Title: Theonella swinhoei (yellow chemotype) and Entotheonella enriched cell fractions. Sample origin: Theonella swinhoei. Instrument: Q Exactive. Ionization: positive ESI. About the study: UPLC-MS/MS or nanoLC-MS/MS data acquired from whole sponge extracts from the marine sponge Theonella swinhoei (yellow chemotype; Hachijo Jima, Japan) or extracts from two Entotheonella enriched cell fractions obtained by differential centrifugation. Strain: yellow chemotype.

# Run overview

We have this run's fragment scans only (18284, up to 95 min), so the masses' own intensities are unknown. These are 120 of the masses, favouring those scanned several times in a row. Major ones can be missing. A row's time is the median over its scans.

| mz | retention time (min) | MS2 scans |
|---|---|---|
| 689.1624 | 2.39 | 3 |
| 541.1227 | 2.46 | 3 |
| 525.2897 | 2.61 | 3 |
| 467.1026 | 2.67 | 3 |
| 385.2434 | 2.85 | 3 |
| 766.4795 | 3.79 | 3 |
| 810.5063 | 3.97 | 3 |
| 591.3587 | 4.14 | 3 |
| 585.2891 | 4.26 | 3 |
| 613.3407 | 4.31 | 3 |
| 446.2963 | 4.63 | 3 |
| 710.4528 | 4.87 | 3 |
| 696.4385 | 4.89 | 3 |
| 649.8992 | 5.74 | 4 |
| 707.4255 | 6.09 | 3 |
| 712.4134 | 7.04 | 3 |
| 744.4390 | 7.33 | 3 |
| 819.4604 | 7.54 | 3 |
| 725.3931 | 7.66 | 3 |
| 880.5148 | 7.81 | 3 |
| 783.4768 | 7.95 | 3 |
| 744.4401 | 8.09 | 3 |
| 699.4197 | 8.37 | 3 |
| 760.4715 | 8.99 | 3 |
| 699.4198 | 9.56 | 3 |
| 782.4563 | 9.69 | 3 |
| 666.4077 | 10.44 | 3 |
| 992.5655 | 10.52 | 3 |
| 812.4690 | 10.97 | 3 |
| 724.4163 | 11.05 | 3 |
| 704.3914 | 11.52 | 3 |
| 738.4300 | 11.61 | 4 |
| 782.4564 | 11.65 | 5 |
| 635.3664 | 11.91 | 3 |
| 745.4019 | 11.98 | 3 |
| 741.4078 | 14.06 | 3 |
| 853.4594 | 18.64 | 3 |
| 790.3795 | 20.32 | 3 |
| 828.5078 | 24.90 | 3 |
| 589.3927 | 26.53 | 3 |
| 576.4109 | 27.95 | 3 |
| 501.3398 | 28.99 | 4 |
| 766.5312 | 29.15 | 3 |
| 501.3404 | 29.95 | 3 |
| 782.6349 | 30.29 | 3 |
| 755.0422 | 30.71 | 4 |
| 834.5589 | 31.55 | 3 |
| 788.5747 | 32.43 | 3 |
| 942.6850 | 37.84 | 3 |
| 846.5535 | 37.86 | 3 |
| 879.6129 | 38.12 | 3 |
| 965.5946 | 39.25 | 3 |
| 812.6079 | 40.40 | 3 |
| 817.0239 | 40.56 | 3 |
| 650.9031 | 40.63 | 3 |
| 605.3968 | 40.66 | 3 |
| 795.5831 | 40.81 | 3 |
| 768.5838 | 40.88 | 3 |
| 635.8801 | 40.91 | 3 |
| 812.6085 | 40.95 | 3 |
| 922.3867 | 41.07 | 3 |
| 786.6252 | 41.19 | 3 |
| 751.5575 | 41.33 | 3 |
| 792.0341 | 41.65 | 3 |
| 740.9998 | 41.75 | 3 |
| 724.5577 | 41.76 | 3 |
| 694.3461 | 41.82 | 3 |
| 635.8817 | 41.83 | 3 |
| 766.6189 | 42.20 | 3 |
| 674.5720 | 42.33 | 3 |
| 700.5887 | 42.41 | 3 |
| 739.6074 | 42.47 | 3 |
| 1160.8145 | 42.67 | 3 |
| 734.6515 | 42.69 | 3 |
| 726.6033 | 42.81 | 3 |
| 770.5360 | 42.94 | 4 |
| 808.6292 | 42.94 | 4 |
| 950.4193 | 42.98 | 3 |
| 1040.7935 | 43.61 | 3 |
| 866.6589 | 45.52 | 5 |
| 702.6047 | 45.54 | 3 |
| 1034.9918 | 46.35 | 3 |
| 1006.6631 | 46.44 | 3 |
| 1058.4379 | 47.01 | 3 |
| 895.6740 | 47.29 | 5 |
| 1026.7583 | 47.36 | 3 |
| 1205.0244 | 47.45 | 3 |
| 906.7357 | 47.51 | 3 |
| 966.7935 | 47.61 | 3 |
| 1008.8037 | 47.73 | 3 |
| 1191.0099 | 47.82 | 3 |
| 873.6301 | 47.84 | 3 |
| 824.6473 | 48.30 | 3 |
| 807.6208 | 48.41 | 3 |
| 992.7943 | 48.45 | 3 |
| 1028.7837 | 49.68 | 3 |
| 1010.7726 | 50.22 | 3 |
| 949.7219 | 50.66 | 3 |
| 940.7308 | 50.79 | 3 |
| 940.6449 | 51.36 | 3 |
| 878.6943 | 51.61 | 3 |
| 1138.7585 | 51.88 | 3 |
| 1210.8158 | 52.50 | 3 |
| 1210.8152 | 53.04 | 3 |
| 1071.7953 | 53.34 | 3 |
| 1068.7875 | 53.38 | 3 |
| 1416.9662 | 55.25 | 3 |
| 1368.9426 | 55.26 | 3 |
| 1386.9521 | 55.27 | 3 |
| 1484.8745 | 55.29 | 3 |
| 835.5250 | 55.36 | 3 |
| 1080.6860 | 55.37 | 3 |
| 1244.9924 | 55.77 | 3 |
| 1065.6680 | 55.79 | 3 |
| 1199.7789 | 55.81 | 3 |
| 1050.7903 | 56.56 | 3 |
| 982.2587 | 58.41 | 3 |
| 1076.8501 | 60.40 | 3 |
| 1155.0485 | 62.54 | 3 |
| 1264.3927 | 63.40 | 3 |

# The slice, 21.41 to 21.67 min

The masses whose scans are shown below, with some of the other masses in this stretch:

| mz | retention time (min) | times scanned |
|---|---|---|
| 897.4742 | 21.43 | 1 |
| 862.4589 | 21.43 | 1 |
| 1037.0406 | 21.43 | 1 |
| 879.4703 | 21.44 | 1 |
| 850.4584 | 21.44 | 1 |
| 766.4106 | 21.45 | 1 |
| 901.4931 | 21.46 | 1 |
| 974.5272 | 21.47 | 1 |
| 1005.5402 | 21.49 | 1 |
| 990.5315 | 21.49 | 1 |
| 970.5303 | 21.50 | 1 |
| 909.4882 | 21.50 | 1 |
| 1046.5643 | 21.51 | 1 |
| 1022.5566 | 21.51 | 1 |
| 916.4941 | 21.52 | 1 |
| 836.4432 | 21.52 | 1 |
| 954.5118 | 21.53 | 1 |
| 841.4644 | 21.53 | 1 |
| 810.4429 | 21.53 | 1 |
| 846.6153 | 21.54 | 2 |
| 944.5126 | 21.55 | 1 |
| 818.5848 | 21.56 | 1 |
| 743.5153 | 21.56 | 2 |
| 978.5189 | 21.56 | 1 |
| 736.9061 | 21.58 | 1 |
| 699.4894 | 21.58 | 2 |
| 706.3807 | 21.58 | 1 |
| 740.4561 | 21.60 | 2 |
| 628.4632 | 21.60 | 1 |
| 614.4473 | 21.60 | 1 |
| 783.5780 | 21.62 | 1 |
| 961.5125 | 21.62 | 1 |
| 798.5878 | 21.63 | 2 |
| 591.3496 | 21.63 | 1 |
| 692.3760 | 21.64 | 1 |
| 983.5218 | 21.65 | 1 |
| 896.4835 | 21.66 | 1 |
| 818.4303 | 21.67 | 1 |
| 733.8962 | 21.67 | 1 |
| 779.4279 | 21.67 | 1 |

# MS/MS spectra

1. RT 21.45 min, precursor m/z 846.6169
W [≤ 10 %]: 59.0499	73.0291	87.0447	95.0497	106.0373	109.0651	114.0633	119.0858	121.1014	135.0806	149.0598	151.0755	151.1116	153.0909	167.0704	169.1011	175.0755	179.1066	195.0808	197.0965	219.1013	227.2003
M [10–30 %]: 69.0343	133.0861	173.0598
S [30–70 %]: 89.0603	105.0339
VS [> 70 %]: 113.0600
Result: Low-mass fragments fit 89.0603 C4H9O2+, 87.0447 C4H7O2+, 73.0291 C3H5O2+. Commonly read as 89.0603 (polyethylene glycol unit), though other structures fit. Formula: undetermined. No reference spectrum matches.

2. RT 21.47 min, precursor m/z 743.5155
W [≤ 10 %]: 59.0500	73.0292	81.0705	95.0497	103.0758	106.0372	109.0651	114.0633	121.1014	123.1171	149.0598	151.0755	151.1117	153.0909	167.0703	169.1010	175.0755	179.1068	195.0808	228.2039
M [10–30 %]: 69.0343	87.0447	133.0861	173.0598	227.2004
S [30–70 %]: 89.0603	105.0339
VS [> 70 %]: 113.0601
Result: Best ion formula, uncertain: C37H75O14+. Confidence 0.56.
Structure candidates for C37H74O14 [M+H]+, most likely first:
- CCCCCCCCCCCC(=O)OCCOCCOCCOCCOCCOCCOCCOCCOCCOCCOCCOCCOC (39%)
- other (61%)

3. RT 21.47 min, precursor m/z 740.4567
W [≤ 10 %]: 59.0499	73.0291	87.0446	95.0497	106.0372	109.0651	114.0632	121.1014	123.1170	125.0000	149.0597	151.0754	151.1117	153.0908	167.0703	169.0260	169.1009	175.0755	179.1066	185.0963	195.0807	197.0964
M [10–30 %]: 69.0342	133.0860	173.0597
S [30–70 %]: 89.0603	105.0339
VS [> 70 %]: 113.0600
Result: Best ion formula, uncertain: C34H71KNO13+. This ion alone may not settle the call. Confidence 0.67.

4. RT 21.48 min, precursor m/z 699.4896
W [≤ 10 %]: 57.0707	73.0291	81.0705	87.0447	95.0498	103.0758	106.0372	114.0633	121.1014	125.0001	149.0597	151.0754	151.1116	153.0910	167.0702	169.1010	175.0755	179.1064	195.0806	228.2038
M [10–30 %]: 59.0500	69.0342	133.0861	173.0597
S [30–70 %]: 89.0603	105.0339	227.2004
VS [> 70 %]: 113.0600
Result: Assigned ions: 227.2004 C14H27O2+, 113.0600 C6H9O2+, 89.0603 C4H9O2+. [M+H]+ of C35H70O13; probably CCCCCCCCCCCC(=O)OCCOCCOCCOCCOCCOCCOCCOCCOCCOCCOCCOC or a near isomer. Confidence 0.71.

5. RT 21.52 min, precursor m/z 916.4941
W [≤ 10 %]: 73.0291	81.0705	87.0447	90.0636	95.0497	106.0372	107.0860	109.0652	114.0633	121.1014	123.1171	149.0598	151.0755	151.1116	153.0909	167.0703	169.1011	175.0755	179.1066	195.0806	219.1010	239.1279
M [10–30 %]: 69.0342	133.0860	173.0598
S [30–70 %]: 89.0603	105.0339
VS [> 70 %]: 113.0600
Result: Low-mass fragments fit 89.0603 C4H9O2+, 87.0447 C4H7O2+, 73.0291 C3H5O2+. Commonly read as 89.0603 (polyethylene glycol unit), though other structures fit. Formula: undetermined. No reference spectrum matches.

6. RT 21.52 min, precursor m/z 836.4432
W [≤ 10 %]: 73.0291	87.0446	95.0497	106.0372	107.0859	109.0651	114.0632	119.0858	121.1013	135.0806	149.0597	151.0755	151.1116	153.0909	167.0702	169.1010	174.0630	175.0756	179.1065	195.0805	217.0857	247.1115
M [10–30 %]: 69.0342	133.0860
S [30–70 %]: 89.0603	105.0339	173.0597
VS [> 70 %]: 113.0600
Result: Assigned ions: 113.0600 C6H9O2+, 105.0339 C7H5O+, 89.0603 C4H9O2+. Best ion formula, uncertain: C43H66NO15+. Confidence 0.56.

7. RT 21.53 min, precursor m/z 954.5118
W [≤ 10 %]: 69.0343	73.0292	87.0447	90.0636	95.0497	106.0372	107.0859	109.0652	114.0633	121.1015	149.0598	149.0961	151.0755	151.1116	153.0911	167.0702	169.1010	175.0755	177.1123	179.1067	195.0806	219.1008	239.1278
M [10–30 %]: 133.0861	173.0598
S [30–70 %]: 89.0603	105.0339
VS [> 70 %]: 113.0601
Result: Low-mass fragments fit 89.0603 C4H9O2+, 87.0447 C4H7O2+, 73.0292 C3H5O2+. Commonly read as 89.0603 (polyethylene glycol unit), though other structures fit. Formula: undetermined. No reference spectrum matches.

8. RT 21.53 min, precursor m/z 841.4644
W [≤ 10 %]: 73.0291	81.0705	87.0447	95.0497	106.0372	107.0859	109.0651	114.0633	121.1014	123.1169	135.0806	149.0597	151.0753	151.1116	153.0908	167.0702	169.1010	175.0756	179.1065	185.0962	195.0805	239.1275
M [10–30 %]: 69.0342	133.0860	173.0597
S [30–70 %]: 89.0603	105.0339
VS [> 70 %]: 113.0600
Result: Low-mass fragments fit 89.0603 C4H9O2+, 87.0447 C4H7O2+, 73.0291 C3H5O2+. Commonly read as 89.0603 (polyethylene glycol unit), though other structures fit. Formula: undetermined. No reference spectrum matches.

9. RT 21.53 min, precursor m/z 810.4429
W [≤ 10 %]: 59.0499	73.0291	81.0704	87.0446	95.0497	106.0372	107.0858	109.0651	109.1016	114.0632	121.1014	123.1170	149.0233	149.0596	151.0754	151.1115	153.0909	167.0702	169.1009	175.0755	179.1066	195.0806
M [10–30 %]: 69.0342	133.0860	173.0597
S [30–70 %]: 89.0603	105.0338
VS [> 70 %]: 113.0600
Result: Low-mass fragments fit 89.0603 C4H9O2+, 87.0446 C4H7O2+, 73.0291 C3H5O2+. Commonly read as 89.0603 (polyethylene glycol unit), though other structures fit. Formula: undetermined. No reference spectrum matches.

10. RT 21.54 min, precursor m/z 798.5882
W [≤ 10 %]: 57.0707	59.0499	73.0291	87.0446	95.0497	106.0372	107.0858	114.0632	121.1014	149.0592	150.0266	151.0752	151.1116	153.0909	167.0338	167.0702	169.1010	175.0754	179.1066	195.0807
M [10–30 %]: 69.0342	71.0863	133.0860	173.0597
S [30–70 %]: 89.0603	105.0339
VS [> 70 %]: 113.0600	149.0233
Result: Low-mass fragments fit 89.0603 C4H9O2+, 87.0446 C4H7O2+, 73.0291 C3H5O2+, 71.0863 C5H11+, 57.0707 C4H9+. Commonly read as 89.0603 (polyethylene glycol unit), though other structures fit. Formula: undetermined. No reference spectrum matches.

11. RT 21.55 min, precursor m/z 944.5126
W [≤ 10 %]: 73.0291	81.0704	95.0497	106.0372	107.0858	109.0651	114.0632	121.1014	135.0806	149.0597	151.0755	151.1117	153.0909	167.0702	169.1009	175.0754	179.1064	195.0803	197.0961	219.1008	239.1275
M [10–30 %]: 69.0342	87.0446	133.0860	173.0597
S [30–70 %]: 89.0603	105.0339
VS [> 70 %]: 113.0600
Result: Best ion formula, uncertain: C47H78NO18+. Confidence 0.53.

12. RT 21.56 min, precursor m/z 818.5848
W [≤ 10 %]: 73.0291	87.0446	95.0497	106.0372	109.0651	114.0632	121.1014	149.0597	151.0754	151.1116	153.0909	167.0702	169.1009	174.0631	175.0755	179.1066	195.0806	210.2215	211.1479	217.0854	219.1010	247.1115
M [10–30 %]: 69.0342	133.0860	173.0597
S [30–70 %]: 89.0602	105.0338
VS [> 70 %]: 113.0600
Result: Low-mass fragments fit 89.0602 C4H9O2+, 87.0446 C4H7O2+, 73.0291 C3H5O2+. Commonly read as 89.0602 (polyethylene glycol unit), though other structures fit. Formula: undetermined. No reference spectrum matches.

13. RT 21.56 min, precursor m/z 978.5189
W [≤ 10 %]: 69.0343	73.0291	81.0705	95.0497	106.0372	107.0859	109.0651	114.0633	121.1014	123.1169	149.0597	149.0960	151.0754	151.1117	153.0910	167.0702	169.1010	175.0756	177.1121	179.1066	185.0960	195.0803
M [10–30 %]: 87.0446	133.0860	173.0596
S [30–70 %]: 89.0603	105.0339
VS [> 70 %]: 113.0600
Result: Low-mass fragments fit 89.0603 C4H9O2+, 87.0446 C4H7O2+, 73.0291 C3H5O2+. Commonly read as 89.0603 (polyethylene glycol unit), though other structures fit. Formula: undetermined. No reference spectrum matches.

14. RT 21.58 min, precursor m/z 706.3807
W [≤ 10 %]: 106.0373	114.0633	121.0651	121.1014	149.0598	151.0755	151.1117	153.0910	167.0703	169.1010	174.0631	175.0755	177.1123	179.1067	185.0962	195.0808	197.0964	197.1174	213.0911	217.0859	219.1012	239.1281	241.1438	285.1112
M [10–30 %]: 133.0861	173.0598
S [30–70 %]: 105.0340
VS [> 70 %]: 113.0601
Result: Tentative formulas, best first: C37H56NO12+, score 0.20; C30H60NO17+, score 0.12. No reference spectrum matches.

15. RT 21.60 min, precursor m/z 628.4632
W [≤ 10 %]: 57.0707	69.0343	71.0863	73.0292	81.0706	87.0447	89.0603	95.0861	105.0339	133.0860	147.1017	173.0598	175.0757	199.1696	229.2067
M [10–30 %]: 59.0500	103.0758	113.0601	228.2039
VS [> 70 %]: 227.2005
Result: Ion C31H66NO11+, likely [M+NH4]+ of C31H62O11; structure open. Confidence 0.97.
Structure candidates for C31H62O11 [M+NH4]+, most likely first:
- CCCCCCCCCCCC(=O)OCCOCCOCCOCCOCCOCCOCCOCCOCCOC (58%)
- other (42%)

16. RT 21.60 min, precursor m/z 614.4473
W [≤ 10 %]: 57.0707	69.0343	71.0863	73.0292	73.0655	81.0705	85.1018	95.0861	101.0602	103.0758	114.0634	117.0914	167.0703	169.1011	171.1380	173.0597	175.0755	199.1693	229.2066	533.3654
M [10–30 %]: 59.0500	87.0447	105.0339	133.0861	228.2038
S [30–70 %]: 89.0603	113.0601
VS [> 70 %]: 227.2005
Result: Assigned ions: 227.2005 C14H27O2+, 113.0601 C6H9O2+, 89.0603 C4H9O2+. Tentatively CCCCCCCCCCCC(=O)OCCOCCOCCOCCOCCOCCOCCOCCOCCO or a related isomer (C30H60O11, [M+NH4]+). Confidence 0.51.
Structure candidates for C30H60O11 [M+NH4]+, most likely first:
- CCCCCCCCCCCC(=O)OCCOCCOCCOCCOCCOCCOCCOCCOCCO (32%)
- other (68%)

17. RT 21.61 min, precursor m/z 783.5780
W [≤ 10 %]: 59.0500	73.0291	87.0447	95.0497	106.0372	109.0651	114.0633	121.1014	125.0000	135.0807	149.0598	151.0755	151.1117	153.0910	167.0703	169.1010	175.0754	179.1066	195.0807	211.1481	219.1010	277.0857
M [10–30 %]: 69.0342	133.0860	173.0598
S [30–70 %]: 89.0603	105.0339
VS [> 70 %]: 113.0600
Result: Low-mass fragments fit 89.0603 C4H9O2+, 87.0447 C4H7O2+, 73.0291 C3H5O2+. Commonly read as 89.0603 (polyethylene glycol unit), though other structures fit. Formula: undetermined. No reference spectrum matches.

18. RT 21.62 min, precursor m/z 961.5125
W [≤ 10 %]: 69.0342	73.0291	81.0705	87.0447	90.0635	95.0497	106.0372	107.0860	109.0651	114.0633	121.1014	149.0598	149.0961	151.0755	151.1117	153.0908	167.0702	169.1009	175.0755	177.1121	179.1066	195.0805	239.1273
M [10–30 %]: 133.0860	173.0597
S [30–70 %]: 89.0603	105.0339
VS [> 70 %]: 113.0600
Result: Low-mass fragments fit 89.0603 C4H9O2+, 87.0447 C4H7O2+, 73.0291 C3H5O2+. Commonly read as 89.0603 (polyethylene glycol unit), though other structures fit. Formula: undetermined. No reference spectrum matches.

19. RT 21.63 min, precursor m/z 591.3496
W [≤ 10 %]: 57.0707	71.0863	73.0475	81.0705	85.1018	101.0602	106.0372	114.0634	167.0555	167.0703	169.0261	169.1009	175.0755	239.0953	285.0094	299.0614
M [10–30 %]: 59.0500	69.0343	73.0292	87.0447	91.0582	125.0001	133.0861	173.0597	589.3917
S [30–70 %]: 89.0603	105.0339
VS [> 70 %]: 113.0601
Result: Best ion formula, uncertain: C28H56KO10+. This ion alone may not settle the call. Confidence 0.70.

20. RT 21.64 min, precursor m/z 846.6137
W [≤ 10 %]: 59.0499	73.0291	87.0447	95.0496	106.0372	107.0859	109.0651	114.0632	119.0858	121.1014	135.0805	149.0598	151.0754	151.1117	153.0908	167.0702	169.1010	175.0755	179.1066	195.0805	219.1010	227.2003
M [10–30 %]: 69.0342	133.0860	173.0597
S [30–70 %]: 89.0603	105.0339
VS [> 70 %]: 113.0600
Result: Low-mass fragments fit 89.0603 C4H9O2+, 87.0447 C4H7O2+, 73.0291 C3H5O2+. Commonly read as 89.0603 (polyethylene glycol unit), though other structures fit. Formula: undetermined. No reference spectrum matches.

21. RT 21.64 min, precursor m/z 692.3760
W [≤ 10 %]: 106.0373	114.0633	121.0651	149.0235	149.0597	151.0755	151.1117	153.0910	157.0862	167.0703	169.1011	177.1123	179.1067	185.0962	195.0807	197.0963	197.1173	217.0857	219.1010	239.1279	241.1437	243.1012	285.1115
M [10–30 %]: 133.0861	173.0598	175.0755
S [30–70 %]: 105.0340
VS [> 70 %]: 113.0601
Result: Tentative formulas, best first: C40H54NO9+, score 0.11. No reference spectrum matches.

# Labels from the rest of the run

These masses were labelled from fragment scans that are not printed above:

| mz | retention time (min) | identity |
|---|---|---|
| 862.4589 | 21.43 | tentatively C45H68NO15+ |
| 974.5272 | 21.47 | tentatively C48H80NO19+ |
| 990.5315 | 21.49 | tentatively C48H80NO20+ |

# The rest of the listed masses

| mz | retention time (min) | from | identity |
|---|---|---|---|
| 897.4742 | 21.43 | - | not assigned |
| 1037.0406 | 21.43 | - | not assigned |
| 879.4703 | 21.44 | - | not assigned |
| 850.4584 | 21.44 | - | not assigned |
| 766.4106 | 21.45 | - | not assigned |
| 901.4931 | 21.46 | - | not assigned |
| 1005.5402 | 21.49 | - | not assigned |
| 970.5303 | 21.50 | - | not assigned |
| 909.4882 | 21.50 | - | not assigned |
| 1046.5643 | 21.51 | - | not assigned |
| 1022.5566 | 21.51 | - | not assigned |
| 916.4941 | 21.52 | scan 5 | not assigned |
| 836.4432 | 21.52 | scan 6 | tentatively C43H66NO15+ |
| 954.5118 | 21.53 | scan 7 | not assigned |
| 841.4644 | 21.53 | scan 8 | not assigned |
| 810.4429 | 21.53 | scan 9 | not assigned |
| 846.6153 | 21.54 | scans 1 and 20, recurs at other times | not assigned (perhaps background, or a peak's tail) |
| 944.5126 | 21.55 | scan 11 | tentatively C47H78NO18+ |
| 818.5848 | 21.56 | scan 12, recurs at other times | not assigned (perhaps background, or a peak's tail) |
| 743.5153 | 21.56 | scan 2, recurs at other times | tentatively C37H75O14+ (perhaps background, or a peak's tail) |
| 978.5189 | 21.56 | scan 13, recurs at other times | not assigned (perhaps background, or a peak's tail) |
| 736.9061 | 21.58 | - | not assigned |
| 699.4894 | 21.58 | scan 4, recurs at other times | likely CCCCCCCCCCCC(=O)OCCOCCOCCOCCOCCOCCOCCOCCOCCOCCOCCOC or an isomer, C35H70O13 [M+H]+, usually a lab contaminant (perhaps background, or a peak's tail) |
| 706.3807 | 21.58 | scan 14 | not assigned |
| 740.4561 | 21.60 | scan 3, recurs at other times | tentatively C34H71KNO13+ (perhaps background, or a peak's tail) |
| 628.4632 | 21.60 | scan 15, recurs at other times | probably C31H62O11 [M+NH4]+ (perhaps background, or a peak's tail) |
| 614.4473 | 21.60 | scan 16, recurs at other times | tentatively CCCCCCCCCCCC(=O)OCCOCCOCCOCCOCCOCCOCCOCCOCCO or an isomer, C30H60O11 [M+NH4]+, usually a lab contaminant (perhaps background, or a peak's tail) |
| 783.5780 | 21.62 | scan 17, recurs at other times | not assigned (perhaps background, or a peak's tail) |
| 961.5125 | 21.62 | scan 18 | not assigned |
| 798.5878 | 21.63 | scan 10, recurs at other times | not assigned (perhaps background, or a peak's tail) |
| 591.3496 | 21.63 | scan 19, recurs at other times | tentatively C28H56KO10+ (perhaps background, or a peak's tail) |
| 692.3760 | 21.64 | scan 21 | not assigned |
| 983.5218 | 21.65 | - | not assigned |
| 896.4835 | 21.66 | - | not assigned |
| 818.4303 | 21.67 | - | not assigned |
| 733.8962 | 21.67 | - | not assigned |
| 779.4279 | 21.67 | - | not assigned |